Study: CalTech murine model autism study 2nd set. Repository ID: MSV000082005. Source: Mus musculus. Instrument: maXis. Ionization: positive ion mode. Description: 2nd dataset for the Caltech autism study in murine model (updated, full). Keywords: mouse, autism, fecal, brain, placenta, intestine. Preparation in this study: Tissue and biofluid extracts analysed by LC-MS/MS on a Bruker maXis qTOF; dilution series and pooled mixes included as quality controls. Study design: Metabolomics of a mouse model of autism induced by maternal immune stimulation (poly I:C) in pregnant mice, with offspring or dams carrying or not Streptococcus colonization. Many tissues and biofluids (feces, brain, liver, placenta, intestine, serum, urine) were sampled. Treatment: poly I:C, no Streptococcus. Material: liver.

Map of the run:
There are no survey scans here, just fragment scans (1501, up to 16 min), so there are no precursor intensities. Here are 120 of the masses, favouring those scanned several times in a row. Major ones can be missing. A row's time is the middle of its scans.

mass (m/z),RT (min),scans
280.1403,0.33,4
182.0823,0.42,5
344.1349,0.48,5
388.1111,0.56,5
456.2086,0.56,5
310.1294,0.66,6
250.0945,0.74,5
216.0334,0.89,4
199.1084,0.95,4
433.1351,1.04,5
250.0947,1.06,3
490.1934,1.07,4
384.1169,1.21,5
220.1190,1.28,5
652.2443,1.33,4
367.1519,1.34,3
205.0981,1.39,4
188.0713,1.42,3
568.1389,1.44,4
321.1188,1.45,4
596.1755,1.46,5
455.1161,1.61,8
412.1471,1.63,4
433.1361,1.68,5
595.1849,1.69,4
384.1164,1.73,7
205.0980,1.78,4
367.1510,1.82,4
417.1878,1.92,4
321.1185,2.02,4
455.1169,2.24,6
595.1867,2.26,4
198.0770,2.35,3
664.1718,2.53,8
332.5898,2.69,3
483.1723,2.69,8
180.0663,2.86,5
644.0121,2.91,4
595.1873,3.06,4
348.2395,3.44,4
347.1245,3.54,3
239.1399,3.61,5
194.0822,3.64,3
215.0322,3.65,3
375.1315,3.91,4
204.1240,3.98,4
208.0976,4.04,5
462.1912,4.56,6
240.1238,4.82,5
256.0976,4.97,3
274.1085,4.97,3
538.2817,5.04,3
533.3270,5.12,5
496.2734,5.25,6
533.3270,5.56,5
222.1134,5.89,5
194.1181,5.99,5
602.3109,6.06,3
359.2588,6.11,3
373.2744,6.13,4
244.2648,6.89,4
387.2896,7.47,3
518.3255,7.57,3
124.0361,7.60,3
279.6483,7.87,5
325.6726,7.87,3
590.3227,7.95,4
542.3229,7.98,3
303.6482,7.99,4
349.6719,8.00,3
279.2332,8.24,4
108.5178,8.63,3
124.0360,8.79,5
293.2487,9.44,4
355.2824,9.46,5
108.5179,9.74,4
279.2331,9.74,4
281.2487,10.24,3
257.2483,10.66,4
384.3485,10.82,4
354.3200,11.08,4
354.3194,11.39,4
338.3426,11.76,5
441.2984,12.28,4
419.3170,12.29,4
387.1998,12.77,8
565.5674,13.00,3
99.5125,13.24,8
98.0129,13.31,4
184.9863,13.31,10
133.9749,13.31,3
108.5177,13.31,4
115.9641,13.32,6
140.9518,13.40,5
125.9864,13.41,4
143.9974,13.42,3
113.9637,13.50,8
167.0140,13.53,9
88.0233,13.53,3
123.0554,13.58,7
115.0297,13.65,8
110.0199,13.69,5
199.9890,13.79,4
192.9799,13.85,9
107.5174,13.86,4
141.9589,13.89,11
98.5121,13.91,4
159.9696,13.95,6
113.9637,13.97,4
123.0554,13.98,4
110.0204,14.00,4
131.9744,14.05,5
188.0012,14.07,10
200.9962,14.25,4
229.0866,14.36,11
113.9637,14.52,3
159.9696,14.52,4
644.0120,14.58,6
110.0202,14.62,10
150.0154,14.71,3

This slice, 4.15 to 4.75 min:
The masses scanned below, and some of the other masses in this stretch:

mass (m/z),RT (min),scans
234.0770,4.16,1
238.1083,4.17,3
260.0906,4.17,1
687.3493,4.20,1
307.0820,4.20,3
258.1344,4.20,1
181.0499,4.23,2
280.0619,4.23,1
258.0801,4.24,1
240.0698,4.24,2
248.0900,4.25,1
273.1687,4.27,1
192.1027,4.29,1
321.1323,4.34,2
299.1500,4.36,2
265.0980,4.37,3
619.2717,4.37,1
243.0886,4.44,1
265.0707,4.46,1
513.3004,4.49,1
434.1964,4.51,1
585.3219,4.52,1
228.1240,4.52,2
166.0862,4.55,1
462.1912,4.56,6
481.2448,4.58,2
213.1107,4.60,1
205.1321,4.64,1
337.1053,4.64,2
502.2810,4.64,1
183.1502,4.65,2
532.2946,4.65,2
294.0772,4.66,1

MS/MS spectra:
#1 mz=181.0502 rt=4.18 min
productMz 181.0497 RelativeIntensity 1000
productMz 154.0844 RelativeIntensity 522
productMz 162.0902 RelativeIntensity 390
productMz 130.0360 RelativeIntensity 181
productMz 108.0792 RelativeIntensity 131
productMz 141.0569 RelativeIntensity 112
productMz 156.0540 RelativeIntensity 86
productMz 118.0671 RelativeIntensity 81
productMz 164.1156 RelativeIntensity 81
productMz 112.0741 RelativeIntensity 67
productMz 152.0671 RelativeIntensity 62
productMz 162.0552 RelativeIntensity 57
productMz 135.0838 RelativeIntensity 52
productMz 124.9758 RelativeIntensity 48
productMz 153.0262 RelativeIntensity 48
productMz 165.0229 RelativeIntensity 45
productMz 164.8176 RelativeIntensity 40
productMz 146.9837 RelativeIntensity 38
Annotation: Tentative composition C9H9O4+. A better scan would help confirm this.

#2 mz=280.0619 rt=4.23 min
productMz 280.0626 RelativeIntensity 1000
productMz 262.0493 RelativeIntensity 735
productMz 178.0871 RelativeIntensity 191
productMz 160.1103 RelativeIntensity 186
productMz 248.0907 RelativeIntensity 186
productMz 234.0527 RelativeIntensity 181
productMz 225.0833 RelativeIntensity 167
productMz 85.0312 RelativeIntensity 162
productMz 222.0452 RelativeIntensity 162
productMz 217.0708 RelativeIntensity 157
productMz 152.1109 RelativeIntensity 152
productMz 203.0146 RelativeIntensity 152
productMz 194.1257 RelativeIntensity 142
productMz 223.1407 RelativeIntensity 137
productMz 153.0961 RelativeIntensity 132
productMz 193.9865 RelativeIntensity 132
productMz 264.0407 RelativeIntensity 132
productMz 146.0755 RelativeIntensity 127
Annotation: Tentative composition C11H15NNaO4S+. This ion alone may not settle the call.
Peaks:
  160.1103 C9H15NNa+
  178.0871 C10H12NO2+
  203.0146 C9H8NaO2S+ (C2H7NO2 lost)
  217.0708 C10H12NNaO3+•
  248.0907 C11H15NNaO4+ (S lost)
  262.0493 C11H13NNaO3S+ (H2O lost)
  280.0626 C11H15NNaO4S+ (precursor)

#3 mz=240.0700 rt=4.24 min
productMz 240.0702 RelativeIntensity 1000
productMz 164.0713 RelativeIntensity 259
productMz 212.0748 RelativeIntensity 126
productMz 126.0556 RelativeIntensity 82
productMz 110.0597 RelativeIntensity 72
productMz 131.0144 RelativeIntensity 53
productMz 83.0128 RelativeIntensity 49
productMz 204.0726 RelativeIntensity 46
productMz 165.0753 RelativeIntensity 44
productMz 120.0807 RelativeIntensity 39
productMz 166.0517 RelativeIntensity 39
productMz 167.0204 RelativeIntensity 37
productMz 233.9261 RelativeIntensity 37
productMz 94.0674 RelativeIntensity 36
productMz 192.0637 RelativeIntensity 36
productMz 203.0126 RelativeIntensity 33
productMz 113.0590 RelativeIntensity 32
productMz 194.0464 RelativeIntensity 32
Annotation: Formula candidates: C11H14NO3S+ 0.17. Losses from the precursor: CO to 212.0748. Small ions: 120.0807 C8H10N+, 83.0128 C4H3O2+. Possible markers: 120.0807 (phenylalanine immonium).

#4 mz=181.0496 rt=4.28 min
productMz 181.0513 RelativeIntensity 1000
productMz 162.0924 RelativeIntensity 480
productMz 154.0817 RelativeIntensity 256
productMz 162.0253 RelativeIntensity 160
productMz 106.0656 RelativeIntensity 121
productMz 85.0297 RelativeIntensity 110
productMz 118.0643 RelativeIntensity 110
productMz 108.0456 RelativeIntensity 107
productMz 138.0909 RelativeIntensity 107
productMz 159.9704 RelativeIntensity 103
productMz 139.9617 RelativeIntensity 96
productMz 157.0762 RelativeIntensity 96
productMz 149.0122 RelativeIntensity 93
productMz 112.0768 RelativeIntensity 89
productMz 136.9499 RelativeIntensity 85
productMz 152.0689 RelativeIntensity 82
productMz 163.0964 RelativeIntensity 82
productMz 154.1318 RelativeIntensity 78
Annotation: Tentative composition C9H9O4+. A better scan would help confirm this.

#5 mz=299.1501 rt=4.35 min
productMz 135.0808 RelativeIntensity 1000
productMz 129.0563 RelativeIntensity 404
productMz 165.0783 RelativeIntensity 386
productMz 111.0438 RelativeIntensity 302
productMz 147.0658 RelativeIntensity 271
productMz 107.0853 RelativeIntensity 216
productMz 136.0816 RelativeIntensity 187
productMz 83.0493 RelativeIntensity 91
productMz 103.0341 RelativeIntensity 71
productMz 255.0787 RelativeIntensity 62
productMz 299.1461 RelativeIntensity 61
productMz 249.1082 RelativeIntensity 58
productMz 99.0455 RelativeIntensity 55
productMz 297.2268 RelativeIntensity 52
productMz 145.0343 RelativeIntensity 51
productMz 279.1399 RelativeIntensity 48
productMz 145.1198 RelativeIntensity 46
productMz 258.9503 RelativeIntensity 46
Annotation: Likely formula C15H22O6 ([M+H]+, ion C15H23O6+). A better scan would help confirm this.
Peaks:
  83.0493 C5H7O+
  107.0853 C8H11+
  111.0438 C6H7O2+
  135.0808 C9H11O+
  147.0658 C6H11O4+
  299.1461 C15H23O6+ (precursor)

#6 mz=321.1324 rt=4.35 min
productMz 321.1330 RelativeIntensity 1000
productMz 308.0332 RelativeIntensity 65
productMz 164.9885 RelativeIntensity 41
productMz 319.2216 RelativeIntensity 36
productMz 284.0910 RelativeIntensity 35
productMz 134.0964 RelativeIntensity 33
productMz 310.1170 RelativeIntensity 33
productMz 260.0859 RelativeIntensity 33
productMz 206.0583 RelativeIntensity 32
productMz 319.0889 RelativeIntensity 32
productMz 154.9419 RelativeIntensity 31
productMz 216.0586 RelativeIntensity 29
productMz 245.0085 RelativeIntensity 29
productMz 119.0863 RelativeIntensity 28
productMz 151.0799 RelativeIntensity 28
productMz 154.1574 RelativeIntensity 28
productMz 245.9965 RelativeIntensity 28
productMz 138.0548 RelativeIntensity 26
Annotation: Comes out with scan 5, and the two masses fit one molecule, C15H22O6, as [M+H]+ there and [M+Na]+ here. So this ion is probably C15H22NaO6+.

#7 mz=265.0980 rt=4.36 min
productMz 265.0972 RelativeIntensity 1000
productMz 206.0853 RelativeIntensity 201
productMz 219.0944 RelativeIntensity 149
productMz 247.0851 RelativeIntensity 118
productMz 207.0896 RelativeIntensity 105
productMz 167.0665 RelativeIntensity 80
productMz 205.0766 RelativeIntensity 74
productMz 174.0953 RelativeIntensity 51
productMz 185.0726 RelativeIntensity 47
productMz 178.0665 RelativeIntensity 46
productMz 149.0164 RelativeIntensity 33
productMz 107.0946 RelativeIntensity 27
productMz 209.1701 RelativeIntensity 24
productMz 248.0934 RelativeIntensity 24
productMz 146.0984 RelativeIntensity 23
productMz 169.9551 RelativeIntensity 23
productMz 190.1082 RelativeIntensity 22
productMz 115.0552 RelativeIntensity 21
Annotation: Ion formula C16H13N2O2+; adduct and structure open. A better scan would help confirm this.

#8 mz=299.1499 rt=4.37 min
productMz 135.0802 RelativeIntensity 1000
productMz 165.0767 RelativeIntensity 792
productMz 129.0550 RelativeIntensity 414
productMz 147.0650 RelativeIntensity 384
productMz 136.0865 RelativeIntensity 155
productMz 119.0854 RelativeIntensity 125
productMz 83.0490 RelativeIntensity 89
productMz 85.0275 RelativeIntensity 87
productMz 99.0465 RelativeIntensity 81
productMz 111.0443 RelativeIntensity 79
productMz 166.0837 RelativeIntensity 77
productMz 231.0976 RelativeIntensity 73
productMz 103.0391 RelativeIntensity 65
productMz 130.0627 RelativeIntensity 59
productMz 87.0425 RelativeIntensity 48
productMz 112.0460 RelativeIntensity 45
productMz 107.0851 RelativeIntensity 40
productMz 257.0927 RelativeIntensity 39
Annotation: Likely formula C15H22O6 ([M+H]+, ion C15H23O6+).
Peaks:
  83.0490 C5H7O+
  85.0275 C4H5O2+
  103.0391 C4H7O3+
  111.0443 C6H7O2+
  119.0854 C9H11+
  129.0550 C6H9O3+
  135.0802 C9H11O+
  147.0650 C6H11O4+
  165.0767 C6H13O5+
Candidates for C15H22O6 [M+H]+, with the chance of each:
  0.12 Cc1ccc(C2OCC(O)C(C(O)C(O)CO)O2)cc1C
  0.08 Cc1ccc(C2OC(CO)C(O)C(C(O)CO)O2)cc1C
  0.06 Cc1ccc(C2OCC(O)C(C(O)C(O)CO)O2)c(C)c1
  0.74 none of these

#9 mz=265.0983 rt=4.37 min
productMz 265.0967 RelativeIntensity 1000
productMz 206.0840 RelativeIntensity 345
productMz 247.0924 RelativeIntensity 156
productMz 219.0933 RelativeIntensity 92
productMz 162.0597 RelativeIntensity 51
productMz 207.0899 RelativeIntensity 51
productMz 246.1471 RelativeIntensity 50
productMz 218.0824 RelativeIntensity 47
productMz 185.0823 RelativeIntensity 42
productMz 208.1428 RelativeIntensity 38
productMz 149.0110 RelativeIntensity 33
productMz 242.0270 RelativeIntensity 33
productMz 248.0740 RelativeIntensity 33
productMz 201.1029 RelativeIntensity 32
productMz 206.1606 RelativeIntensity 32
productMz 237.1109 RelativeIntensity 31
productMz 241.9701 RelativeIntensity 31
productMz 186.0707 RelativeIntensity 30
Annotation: Likely formula C16H12N2O2 ([M+H]+, ion C16H13N2O2+).
Peaks:
  206.0840 C14H10N2+•
  219.0933 C15H11N2+ (CH2O2 lost)
  265.0967 C16H13N2O2+ (precursor)
Candidates for C16H12N2O2 [M+H]+, with the chance of each:
  0.47 Perlolyrine, OCc1ccc(-c2nccc3c2[nH]c2ccccc23)o1
  0.09 OCc1ccc(-c2nccc3[nH]c4ccccc4c23)o1
  0.44 none of these

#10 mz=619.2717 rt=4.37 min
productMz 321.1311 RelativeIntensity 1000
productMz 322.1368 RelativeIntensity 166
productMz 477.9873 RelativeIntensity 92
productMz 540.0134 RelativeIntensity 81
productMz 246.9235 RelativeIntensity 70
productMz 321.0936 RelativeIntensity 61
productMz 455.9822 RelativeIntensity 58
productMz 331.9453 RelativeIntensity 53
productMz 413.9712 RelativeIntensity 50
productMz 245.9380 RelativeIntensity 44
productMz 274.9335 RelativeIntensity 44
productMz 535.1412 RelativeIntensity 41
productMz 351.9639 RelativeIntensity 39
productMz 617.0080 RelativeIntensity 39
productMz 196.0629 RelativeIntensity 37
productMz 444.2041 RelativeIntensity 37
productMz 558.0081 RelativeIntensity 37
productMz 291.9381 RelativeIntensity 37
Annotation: Appears at about the same time as scan 5, and the two masses fit one molecule, C15H22O6, as [M+H]+ there and [2M+Na]+ here. So this ion is probably C30H44NaO12+.
Peaks:
  321.1311 C15H22NaO6+

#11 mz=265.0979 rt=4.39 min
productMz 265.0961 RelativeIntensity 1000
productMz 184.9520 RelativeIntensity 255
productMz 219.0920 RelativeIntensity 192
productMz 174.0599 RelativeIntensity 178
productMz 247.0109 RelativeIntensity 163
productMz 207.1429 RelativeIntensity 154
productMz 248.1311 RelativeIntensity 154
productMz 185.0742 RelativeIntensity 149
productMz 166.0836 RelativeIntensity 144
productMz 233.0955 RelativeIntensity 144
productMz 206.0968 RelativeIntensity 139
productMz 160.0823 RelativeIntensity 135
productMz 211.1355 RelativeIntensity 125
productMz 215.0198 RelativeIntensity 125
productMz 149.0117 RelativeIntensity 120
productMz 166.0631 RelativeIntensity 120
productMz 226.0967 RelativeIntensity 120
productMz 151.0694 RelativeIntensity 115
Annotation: Tentative composition C16H13N2O2+. Some main peaks are unassigned, so the spectrum may be mixed.

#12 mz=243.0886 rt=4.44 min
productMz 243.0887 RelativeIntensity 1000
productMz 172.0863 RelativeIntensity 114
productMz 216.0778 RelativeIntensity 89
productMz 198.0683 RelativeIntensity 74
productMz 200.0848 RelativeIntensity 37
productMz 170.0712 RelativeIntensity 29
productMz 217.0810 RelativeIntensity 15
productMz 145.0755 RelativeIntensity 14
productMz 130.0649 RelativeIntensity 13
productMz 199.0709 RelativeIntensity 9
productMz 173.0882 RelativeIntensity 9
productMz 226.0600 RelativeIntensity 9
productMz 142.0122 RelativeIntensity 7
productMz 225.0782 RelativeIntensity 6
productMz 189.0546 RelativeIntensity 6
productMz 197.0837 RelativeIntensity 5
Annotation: [M+H]+ of lumichrome (C12H10N4O2); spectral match. Cc1cc2nc3[nH]c(=O)[nH]c(=O)c3nc2cc1C. Class: Organoheterocyclic compounds > Pteridines and derivatives.
Peaks:
  130.0649 C9H8N+
  145.0755 C9H9N2+ (C3H2N2O2 lost)
  170.0712 C10H8N3+ (C2H3NO2 lost)
  172.0863 C10H10N3+ (C2HNO2 lost)
  197.0837 C11H9N4+ (CH2O2 lost)
  216.0778 C11H10N3O2+ (HCN lost)
  225.0782 C12H9N4O+ (H2O lost)
  243.0887 C12H11N4O2+ (precursor)

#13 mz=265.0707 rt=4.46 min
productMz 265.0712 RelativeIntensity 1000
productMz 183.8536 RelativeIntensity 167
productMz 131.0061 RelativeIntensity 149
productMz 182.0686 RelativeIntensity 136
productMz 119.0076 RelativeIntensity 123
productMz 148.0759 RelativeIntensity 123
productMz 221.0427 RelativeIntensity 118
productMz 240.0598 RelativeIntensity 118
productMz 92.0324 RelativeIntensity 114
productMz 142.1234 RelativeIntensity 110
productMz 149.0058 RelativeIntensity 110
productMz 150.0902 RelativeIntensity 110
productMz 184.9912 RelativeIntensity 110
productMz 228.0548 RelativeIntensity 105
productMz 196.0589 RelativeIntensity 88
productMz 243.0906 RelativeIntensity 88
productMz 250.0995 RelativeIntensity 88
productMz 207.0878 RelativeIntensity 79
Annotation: Elutes with scan 12, and together they fit one molecule, C12H10N4O2, as [M+H]+ there and [M+Na]+ here. That would make the ion C12H10N4NaO2+.

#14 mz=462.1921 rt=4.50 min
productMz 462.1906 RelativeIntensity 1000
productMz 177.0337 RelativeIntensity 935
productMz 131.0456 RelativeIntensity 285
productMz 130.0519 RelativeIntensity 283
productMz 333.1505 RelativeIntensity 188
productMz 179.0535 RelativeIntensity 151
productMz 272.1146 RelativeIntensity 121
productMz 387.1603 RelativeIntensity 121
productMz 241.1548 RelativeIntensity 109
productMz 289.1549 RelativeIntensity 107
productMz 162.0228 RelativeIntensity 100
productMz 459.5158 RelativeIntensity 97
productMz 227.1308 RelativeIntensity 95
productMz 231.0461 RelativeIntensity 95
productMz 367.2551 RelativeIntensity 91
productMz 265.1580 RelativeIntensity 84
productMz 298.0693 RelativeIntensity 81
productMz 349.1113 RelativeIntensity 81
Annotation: Likely formula C19H31N3O8S ([M+H]+, ion C19H32N3O8S+). Class: Carboxylic acids and derivatives. A better scan would help confirm this.
Peaks:
  130.0519 C8H6N2+•
  131.0456 C4H7N2O3+
  162.0228 C5H8NO3S+
  179.0535 C10H11OS+
  227.1308 C15H17NO+•
  241.1548 C12H21N2O3+
  265.1580 C11H25N2O3S+
  289.1549 C16H21N2O3+
  333.1505 C14H25N2O5S+
  349.1113 C18H21O5S+
  387.1603 C17H27N2O6S+ (C2H5NO2 lost)
  462.1906 C19H32N3O8S+ (precursor)

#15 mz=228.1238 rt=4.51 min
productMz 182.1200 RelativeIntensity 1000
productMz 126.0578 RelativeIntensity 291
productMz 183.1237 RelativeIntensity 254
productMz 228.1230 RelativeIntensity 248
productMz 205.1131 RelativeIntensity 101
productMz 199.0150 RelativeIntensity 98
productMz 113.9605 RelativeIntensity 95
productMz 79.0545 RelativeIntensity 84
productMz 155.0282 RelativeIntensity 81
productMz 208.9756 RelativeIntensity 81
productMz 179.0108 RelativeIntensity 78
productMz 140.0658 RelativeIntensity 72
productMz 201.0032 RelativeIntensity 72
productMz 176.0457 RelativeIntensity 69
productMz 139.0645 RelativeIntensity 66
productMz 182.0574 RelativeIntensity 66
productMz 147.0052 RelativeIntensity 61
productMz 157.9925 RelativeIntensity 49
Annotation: Ion formula C11H18NO4+; adduct and structure open. A better scan would help confirm this.

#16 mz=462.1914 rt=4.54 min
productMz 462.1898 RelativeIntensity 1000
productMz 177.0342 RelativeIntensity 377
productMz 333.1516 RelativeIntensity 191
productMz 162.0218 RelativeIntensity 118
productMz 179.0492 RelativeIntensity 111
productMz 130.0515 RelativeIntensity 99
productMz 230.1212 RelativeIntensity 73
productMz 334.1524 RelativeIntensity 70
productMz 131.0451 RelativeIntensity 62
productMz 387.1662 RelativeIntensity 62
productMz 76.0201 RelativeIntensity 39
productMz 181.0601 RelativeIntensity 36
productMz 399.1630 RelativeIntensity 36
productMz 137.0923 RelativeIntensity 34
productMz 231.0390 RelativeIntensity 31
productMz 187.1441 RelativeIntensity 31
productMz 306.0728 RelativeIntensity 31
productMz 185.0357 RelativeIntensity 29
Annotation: Likely formula C19H31N3O8S ([M+H]+, ion C19H32N3O8S+). Class: Carboxylic acids and derivatives. A better scan would help confirm this.
Peaks:
  130.0515 C8H6N2+•
  131.0451 C4H7N2O3+
  137.0923 C4H13N2O3+
  162.0218 C5H8NO3S+
  181.0601 C8H9N2O3+
  187.1441 C9H19N2O2+
  230.1212 C11H20NO2S+
  231.0390 C11H7N2O4+
  462.1898 C19H32N3O8S+ (precursor)

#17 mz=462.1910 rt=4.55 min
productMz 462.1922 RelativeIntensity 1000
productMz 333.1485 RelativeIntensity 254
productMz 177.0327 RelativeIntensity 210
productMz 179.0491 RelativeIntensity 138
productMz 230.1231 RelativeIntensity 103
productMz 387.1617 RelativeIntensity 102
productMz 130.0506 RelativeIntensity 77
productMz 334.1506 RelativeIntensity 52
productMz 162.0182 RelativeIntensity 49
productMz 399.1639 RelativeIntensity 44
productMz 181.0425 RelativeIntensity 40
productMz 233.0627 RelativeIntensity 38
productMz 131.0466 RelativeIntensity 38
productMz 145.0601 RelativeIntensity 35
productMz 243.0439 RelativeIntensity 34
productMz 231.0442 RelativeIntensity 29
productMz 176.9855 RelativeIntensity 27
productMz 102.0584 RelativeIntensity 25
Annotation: Tentative composition C19H32N3O8S+. Class: Carboxylic acids and derivatives.
Peaks:
  130.0506 C5H8NO3+
  131.0466 C4H7N2O3+
  145.0601 C5H9N2O3+
  176.9855 C5H5O5S+
  181.0425 C8H9N2OS+
  230.1231 C11H20NO2S+
  233.0627 C13H13O2S+
  333.1485 C14H25N2O5S+
  387.1617 C17H27N2O6S+ (C2H5NO2 lost)
  399.1639 C17H25N3O8+•
  462.1922 C19H32N3O8S+ (precursor)

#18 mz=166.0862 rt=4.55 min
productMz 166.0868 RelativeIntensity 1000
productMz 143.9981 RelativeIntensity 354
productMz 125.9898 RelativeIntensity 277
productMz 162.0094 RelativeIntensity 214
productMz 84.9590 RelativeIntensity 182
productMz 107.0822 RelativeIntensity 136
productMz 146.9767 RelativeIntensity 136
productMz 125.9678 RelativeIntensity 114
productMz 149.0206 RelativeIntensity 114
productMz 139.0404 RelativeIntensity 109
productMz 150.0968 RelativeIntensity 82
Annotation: Tentative composition C9H12NO2+. Some main peaks are unassigned, so the spectrum may be mixed.

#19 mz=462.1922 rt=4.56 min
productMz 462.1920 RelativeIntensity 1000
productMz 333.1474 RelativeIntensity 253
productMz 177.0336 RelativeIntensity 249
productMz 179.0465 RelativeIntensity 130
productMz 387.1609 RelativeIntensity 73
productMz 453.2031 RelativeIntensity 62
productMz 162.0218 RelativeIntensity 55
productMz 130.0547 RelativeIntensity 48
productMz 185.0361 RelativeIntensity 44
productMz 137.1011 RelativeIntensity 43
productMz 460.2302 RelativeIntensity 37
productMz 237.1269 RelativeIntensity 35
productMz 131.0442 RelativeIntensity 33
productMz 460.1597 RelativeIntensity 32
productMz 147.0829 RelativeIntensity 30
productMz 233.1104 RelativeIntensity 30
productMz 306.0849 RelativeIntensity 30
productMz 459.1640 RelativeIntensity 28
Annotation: Likely formula C19H31N3O8S ([M+H]+, ion C19H32N3O8S+). Class: Carboxylic acids and derivatives. A better scan would help confirm this.
Peaks:
  131.0442 C4H7N2O3+
  162.0218 C5H8NO3S+
  179.0465 C8H7N2O3+
  233.1104 C13H17N2S+
  333.1474 C14H25N2O5S+
  387.1609 C17H27N2O6S+ (C2H5NO2 lost)
  462.1920 C19H32N3O8S+ (precursor)

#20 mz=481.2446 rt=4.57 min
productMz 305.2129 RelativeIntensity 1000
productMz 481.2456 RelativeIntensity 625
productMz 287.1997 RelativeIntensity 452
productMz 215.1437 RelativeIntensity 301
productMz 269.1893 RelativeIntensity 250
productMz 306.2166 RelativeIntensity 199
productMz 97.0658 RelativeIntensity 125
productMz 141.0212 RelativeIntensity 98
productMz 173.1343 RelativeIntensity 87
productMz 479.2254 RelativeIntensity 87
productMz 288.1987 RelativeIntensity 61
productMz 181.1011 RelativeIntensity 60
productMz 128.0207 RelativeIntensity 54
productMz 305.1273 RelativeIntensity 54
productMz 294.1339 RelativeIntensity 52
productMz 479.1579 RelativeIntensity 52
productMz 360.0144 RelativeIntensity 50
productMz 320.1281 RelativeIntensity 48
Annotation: Likely formula C25H36O9 ([M+H]+, ion C25H37O9+). Class: Steroids and steroid derivatives. A better scan would help confirm this.
Peaks:
  97.0658 C6H9O+
  181.1011 C14H13+
  215.1437 C15H19O+
  269.1893 C19H25O+
  287.1997 C19H27O2+
  305.2129 C19H29O3+
  481.2456 C25H37O9+ (precursor)

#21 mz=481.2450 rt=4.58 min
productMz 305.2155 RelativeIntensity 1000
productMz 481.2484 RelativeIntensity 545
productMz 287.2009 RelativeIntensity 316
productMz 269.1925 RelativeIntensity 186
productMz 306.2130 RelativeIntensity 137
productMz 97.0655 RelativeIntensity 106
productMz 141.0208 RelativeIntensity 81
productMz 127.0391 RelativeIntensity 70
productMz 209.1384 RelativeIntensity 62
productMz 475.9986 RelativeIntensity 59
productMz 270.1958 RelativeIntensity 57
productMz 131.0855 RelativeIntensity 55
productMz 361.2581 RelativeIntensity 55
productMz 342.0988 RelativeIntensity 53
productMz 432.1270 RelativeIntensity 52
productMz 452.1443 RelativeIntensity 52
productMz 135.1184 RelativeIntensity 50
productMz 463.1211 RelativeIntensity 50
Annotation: Tentative composition C25H37O9+. A better scan would help confirm this.

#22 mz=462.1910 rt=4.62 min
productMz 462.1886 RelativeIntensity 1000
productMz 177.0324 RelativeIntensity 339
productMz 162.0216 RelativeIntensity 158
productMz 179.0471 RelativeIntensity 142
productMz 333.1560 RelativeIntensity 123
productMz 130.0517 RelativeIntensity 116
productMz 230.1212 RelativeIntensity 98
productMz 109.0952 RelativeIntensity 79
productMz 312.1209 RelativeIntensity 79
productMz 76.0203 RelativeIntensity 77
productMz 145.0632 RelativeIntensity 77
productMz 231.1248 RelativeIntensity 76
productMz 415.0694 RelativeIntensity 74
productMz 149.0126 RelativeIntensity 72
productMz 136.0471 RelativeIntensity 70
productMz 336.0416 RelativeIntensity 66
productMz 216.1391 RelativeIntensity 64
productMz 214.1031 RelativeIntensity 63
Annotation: Likely formula C19H31N3O8S ([M+H]+, ion C19H32N3O8S+). Class: Carboxylic acids and derivatives. A better scan would help confirm this.
Peaks:
  130.0517 C8H6N2+•
  145.0632 C8H7N3+•
  162.0216 C5H8NO3S+
  177.0324 C5H9N2O3S+
  214.1031 C5H16N3O6+
  216.1391 C14H18NO+
  230.1212 C11H20NO2S+
  231.1248 C11H19O5+
  333.1560 C15H25O8+
  462.1886 C19H32N3O8S+ (precursor)

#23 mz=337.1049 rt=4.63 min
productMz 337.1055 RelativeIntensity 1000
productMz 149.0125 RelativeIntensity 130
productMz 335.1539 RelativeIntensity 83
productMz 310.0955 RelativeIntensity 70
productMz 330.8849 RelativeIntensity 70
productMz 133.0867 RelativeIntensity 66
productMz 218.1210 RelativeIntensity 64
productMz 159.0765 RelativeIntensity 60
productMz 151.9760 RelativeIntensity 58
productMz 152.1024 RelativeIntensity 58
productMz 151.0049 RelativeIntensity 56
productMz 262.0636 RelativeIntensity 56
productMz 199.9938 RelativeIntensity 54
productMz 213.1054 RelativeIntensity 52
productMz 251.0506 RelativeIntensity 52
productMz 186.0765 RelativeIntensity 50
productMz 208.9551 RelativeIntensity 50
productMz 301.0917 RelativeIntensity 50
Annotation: Losses from the precursor: HCN to 310.0955.

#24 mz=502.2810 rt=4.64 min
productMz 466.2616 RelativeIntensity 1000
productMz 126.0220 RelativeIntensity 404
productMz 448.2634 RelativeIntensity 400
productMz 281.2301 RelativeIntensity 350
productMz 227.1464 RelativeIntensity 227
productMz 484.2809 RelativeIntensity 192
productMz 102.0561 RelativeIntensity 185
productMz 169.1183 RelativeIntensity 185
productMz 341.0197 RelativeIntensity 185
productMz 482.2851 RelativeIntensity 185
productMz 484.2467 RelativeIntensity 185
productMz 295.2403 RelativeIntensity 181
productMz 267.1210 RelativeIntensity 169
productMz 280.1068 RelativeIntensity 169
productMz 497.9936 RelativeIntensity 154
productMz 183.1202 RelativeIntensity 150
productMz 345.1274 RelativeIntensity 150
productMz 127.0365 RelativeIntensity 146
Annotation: Tentatively CC(CC(=O)NCCS(=O)(=O)O)C1CCC2C3C(O)CC4CC(O)CCC4(C)C3CC(O)C12C or a related isomer (C25H43NO7S, [M+H]+). A better scan would help confirm this.
Peaks:
  102.0561 C4H8NO2+
  126.0220 C2H8NO3S+
  183.1202 C11H19S+
  227.1464 C13H23OS+
  267.1210 C18H19S+
  281.2301 C18H33S+
  295.2403 C22H31+
  345.1274 C15H23NO6S+•
  466.2616 C25H40NO5S+ (2 H2O lost)
  484.2467 C25H40O7S+•
Candidates for C25H43NO7S [M+H]+, with the chance of each:
  0.09 CC(CC(=O)NCCS(=O)(=O)O)C1CCC2C3C(O)CC4CC(O)CCC4(C)C3CC(O)C12C
  0.03 CC12CCC(O)CC1CC(O)C1C2CC(O)C2(C)C(CCCC(=O)NCCS(=O)(=O)O)CCC12
  0.88 none of these

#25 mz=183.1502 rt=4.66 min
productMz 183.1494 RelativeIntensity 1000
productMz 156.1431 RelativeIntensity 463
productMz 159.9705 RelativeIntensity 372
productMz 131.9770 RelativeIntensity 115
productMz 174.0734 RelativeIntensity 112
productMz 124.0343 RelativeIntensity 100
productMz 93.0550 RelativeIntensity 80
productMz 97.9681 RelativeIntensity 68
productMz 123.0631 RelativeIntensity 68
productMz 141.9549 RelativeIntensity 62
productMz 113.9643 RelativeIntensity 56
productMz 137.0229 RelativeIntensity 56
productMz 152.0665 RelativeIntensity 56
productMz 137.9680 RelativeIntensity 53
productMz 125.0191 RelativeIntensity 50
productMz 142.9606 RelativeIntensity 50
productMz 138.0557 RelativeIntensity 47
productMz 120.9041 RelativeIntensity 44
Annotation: Ion formula C10H19N2O+; adduct and structure open. A better scan would help confirm this.

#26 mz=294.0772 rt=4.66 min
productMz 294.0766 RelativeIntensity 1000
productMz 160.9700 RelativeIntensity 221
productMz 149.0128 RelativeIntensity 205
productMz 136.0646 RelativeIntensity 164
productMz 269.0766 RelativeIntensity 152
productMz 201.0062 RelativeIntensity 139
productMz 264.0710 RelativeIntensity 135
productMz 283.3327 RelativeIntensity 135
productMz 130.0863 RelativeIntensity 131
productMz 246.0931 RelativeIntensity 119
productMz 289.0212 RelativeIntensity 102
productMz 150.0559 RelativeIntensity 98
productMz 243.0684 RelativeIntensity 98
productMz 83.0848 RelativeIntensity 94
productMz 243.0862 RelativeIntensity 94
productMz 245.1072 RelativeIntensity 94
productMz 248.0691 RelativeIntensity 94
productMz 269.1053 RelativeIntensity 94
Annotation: Small ions: 83.0848 C6H11+.

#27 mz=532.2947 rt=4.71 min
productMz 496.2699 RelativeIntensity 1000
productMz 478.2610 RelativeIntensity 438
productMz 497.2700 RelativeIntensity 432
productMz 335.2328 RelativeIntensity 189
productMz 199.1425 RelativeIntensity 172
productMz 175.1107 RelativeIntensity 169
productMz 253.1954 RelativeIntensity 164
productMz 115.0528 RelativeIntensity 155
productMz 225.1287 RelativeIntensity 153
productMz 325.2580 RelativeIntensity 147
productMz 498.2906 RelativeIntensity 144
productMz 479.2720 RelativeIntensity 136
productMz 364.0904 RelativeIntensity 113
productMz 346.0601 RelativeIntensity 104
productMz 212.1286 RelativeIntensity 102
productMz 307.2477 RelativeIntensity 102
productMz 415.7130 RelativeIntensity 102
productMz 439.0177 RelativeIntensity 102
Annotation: Tentative composition C26H46NO8S+.
Peaks:
  175.1107 C12H15O+
  212.1286 C11H18NO3+
  225.1287 C16H17O+
  253.1954 C19H25+
  325.2580 C20H37OS+
  478.2610 C26H40NO5S+ (3 H2O lost)
  496.2699 C26H42NO6S+ (2 H2O lost)

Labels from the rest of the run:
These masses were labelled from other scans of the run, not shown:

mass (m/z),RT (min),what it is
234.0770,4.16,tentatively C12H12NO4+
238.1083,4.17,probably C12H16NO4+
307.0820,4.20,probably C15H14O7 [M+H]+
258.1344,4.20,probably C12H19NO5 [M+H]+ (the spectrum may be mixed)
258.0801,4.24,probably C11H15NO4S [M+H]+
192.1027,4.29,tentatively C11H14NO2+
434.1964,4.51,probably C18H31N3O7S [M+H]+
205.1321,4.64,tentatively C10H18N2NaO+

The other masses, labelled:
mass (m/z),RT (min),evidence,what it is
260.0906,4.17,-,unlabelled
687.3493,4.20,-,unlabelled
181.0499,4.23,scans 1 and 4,tentatively C9H9O4+
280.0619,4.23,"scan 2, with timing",probably [M+Na]+ of the molecule that gives 258.0801 (C11H15NO4S)
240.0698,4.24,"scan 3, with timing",probably [M+H-H2O]+ of the molecule that gives 258.0801 (C11H15NO4S)
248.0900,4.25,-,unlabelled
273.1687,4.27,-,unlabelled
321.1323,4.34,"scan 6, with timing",probably [M+Na]+ of the molecule that gives 299.1500 (C15H22O6)
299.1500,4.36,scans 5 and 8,probably C15H22O6 [M+H]+
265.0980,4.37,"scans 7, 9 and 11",probably C16H12N2O2 [M+H]+
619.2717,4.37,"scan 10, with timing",probably [2M+Na]+ of the molecule that gives 299.1500 (C15H22O6)
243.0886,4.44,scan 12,"putatively lumichrome, C12H10N4O2 [M+H]+"
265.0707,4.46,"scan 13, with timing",probably [M+Na]+ of the molecule that gives 243.0886 (putatively lumichrome)
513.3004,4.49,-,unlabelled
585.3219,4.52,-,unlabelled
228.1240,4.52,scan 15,probably C11H18NO4+
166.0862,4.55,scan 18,tentatively C9H12NO2+ (the spectrum may be mixed)
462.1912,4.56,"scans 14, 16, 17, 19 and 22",probably C19H31N3O8S [M+H]+
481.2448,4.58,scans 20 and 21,probably C25H36O9 [M+H]+
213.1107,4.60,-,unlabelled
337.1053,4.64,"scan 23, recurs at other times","unlabelled (perhaps background, or a peak's tail)"
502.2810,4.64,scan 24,"tentatively CC(CC(=O)NCCS(=O)(=O)O)C1CCC2C3C(O)CC4CC(O)CCC4(C)C3CC(O)C12C or an isomer, C25H43NO7S [M+H]+"
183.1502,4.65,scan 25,probably C10H19N2O+
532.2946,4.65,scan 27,tentatively C26H46NO8S+
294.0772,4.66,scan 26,unlabelled

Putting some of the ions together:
- At 4.24 min, 3 masses probably come from one molecule, C11H15NO4S: 258.0801 [M+H]+, 280.0619 [M+Na]+ and 240.0698 [M+H-H2O]+.
- At 4.36 min, 3 masses probably come from one molecule, C15H22O6: 299.1500 [M+H]+, 321.1323 [M+Na]+ and 619.2717 [2M+Na]+.
- At 4.44 min, 2 masses probably come from one molecule, putatively lumichrome (C12H10N4O2): 243.0886 [M+H]+ and 265.0707 [M+Na]+.